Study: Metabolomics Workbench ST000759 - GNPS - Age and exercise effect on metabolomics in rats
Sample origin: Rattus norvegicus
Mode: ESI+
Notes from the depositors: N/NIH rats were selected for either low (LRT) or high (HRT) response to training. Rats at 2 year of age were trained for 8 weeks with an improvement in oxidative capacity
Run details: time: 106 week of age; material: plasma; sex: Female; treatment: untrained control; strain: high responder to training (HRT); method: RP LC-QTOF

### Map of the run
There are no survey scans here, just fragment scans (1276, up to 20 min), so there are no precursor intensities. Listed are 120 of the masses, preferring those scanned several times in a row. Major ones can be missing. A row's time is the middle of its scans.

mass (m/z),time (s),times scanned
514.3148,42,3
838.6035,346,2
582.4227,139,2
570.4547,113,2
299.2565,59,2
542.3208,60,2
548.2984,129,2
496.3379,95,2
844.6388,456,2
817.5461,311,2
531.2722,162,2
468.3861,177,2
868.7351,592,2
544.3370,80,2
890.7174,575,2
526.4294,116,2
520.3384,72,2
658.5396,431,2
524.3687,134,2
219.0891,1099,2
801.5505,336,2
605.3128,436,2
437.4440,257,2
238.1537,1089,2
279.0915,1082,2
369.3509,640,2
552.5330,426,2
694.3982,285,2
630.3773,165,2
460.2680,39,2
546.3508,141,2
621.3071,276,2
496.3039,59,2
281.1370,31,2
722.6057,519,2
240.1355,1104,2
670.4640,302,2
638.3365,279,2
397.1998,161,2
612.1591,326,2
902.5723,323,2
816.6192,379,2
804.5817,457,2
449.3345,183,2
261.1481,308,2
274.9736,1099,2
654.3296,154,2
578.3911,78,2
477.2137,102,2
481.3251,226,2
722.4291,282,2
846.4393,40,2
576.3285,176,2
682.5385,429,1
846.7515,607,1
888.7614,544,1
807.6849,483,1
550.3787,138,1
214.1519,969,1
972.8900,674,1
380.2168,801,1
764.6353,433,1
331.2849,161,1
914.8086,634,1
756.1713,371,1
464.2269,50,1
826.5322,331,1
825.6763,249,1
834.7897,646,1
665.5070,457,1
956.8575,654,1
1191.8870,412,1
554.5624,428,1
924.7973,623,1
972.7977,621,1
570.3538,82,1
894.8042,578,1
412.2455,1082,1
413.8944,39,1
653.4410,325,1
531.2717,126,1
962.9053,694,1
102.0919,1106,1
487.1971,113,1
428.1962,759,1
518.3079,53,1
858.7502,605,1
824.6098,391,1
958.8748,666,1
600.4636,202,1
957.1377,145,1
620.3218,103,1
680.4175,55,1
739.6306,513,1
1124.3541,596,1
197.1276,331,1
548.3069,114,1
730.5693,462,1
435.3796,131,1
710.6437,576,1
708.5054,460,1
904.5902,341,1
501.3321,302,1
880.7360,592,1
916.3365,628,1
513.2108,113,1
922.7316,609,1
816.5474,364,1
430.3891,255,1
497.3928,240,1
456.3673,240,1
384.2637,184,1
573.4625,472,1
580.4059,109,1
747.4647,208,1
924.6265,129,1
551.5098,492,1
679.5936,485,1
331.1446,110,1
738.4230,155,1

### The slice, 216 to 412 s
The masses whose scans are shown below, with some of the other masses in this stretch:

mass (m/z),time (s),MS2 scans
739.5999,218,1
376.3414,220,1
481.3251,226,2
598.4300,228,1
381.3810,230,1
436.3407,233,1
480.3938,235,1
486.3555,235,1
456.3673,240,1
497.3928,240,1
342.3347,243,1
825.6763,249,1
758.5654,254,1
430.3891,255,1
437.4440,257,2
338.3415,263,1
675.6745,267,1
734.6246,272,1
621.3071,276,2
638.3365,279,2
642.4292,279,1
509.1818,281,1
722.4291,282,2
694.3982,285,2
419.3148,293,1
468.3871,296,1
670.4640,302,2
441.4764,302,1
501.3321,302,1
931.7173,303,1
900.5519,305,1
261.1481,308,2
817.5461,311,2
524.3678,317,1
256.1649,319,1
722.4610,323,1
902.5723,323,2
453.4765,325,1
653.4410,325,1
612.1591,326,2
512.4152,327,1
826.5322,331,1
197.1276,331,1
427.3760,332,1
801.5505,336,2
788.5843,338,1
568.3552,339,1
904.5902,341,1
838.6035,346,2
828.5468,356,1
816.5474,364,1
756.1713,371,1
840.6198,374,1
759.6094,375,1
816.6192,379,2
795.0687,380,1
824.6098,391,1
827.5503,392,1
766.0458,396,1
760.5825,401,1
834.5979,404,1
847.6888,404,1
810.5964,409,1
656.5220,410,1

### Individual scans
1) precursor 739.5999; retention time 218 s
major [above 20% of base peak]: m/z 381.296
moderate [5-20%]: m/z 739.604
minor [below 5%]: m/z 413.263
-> A weak lead: MG 18:0, C21H42O4, [2M+Na]+. This ion alone may not settle the call. (p = 0.67)

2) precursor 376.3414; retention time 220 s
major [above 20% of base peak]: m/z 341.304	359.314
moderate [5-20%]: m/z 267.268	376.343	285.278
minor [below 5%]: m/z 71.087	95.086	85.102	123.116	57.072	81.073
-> Ion C21H46NO4+, likely [M+NH4]+ of C21H42O4; structure open. (p = 1.00) Likely class: Glycerolipids.

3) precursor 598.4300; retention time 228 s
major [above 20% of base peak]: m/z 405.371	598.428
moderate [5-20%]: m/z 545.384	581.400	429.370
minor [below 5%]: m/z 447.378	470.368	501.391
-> Ion C33H60NO8+, likely [M+NH4]+ of C33H56O8; structure open. (p = 0.95).
Structure candidates for C33H56O8 [M+NH4]+, most likely first:
- 0.21 CCCCCCCCCCCCCCCCCCCCCc1cc(O)cc(OC2OC(C(=O)O)C(O)C(O)C2O)c1 (in silico)
- 0.79 none of these

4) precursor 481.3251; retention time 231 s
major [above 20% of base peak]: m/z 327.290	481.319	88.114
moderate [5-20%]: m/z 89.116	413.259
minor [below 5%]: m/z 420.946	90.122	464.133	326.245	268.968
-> Tentative formulas, best first: C26H45N2O6+ 0.44. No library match.

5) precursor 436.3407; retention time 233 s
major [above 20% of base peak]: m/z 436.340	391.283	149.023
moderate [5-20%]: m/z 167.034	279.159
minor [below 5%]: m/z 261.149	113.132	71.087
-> Ion C26H46NO4+, likely [M+NH4]+ of C26H42O4; structure open. (p = 0.94)

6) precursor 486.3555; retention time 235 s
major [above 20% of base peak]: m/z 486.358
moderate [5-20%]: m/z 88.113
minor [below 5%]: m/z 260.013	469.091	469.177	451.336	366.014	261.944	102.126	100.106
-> Best ion formula, uncertain: C28H49NNaO4+. This ion alone may not settle the call. (p = 0.64)

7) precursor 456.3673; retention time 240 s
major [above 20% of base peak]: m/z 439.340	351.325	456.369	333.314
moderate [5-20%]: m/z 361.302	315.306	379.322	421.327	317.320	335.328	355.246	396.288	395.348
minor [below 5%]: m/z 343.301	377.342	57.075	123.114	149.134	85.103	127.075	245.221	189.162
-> Ion C26H50NO5+, likely [M+NH4]+ of C26H46O5; structure open. (p = 0.98).
Structure candidates for C26H46O5 [M+NH4]+, most likely first:
- 0.46 CCCCCCCCCCCCCCCCCC=C1CC(CO)(COC(C)=O)OC1=O
- 0.54 none of these

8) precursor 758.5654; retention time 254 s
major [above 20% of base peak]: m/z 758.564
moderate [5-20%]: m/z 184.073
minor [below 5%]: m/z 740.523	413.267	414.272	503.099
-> Level 3: PC 34:2 | C42H80NO8P | [M+H]+.

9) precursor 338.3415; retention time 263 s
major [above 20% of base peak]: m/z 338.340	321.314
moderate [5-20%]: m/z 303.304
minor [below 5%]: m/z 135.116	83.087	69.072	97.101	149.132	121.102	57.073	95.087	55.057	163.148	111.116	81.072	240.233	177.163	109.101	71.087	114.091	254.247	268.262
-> Composition C22H44NO+; not identified further. (p = 1.00)

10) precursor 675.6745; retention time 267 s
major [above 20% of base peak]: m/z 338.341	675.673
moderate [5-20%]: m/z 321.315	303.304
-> Composition C44H87N2O2+; not identified further. (p = 0.98)

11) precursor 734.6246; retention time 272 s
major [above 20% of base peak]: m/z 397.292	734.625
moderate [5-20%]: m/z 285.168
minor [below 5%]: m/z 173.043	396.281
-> Tentative formulas, best first: C43H85NNaO6+ 0.12. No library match.

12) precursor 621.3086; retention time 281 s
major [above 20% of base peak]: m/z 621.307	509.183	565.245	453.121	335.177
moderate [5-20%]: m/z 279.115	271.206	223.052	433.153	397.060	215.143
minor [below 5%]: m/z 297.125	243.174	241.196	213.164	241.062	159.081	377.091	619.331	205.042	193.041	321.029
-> Ion C33H51O7P2+, likely [M+H]+ of C33H50O7P2; structure open. (p = 0.96)

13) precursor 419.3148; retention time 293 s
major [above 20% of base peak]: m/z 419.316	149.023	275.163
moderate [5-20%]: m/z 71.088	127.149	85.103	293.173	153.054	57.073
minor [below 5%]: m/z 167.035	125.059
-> Composition C26H43O4+; not identified further. (p = 0.99) Likely class: Benzene and substituted derivatives.

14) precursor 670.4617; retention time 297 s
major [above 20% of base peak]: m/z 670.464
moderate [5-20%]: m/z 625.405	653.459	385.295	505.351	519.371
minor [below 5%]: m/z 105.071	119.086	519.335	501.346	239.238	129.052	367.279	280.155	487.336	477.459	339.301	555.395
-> Losses from the precursor: C2H7N to 625.405. Small ions: 119.086 C9H11+, 105.071 C8H9+. No confident formula. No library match.

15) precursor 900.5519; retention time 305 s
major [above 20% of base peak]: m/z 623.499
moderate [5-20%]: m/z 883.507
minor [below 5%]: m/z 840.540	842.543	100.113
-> Level 3: PI 38:6 | C47H79O13P | [M+NH4]+.

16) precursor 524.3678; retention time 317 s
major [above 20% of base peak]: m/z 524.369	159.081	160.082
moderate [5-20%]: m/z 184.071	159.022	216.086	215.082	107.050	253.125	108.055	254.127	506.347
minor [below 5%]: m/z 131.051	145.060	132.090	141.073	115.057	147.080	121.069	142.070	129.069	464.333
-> Small ions: 145.060 C5H9N2O3+, 107.050 C7H7O+. No confident formula. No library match.

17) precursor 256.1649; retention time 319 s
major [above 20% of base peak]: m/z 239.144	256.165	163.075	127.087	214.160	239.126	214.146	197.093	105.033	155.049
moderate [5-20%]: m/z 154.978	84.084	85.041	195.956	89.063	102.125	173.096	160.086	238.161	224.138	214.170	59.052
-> Losses from the precursor: C3H9N to 197.093. Small ions: 127.087 C6H11N2O+. No confident formula. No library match.

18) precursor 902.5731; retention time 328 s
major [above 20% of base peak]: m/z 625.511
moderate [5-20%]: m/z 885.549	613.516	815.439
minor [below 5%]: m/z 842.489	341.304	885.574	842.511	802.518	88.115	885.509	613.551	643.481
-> Losses from the precursor: NH3 to 885.549. Ion C47H85NO13P+, likely [M+NH4]+ of C47H81O13P; structure open. (p = 0.87) Likely class: Glycerophospholipids. A better scan would help confirm this.

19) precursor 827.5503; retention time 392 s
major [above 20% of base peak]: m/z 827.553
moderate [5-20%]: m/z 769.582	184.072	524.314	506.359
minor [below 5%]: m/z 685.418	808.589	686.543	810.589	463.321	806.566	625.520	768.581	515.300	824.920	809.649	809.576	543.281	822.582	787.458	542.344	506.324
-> Best ion formula, uncertain: C44H80N2O10P+.

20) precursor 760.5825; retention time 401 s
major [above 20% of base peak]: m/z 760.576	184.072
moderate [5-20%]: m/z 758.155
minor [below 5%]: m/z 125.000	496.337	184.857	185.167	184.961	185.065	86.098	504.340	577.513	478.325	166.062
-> phosphatidylcholine; PC 34:1; C42H82NO8P; [M+H]+.

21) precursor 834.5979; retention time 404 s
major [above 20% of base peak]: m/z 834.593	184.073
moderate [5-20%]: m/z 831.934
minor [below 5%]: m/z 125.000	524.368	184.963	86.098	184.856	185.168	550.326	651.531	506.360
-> phosphatidylcholine; PC 40:6; C48H84NO8P; [M+H]+.

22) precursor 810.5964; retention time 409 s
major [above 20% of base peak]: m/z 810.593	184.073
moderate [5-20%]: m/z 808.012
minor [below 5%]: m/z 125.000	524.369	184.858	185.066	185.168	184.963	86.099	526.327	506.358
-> Level 3: PC 38:4 | C46H84NO8P | [M+H]+.

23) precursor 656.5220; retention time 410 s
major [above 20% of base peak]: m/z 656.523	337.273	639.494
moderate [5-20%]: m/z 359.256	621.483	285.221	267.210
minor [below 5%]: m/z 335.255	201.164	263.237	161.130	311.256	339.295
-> DG 18:2_20:5, C41H66O5, [M+NH4]+; diacylglycerol by its class-specific fragments.

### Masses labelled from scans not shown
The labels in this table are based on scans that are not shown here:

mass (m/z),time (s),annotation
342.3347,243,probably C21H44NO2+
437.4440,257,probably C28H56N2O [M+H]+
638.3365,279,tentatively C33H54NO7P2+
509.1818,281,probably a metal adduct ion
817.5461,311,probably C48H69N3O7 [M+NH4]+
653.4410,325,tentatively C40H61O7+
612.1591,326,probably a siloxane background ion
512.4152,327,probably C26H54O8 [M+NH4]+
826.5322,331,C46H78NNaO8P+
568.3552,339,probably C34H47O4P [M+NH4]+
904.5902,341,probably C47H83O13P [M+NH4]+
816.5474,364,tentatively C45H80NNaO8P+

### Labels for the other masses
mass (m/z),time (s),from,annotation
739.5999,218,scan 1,"tentatively MG 18:0, C21H42O4 [2M+Na]+"
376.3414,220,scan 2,probably C21H42O4 [M+NH4]+
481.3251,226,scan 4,unassigned
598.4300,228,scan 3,probably C33H56O8 [M+NH4]+
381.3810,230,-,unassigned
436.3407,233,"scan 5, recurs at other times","probably C26H42O4 [M+NH4]+ (perhaps background, or a peak's tail)"
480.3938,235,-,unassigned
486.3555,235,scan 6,tentatively C28H49NNaO4+
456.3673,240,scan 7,probably C26H46O5 [M+NH4]+
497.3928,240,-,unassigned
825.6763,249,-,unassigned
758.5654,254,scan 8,"PC 34:2, C42H80NO8P [M+H]+"
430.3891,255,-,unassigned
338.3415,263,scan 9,C22H44NO+
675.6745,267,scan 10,C44H87N2O2+
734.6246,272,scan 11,unassigned
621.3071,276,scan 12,probably C33H50O7P2 [M+H]+
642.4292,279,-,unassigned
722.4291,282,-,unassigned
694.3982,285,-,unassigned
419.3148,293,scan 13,C26H43O4+
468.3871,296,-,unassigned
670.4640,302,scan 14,unassigned
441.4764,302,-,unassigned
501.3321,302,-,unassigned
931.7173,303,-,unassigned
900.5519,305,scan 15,"PI 38:6, C47H79O13P [M+NH4]+"
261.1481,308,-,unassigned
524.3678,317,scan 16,unassigned
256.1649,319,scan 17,unassigned
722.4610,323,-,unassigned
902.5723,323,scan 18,probably C47H81O13P [M+NH4]+
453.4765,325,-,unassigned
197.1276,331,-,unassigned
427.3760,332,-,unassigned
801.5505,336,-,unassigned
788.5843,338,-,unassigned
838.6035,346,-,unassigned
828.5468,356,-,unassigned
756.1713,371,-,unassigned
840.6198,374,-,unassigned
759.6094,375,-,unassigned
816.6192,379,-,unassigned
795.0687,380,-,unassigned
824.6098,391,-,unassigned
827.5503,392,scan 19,tentatively C44H80N2O10P+
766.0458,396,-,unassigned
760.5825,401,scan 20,"PC 34:1, C42H82NO8P [M+H]+"
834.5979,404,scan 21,"PC 40:6, C48H84NO8P [M+H]+"
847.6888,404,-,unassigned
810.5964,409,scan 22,"PC 38:4, C46H84NO8P [M+H]+"
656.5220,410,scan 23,"DG 18:2_20:5, C41H66O5 [M+NH4]+"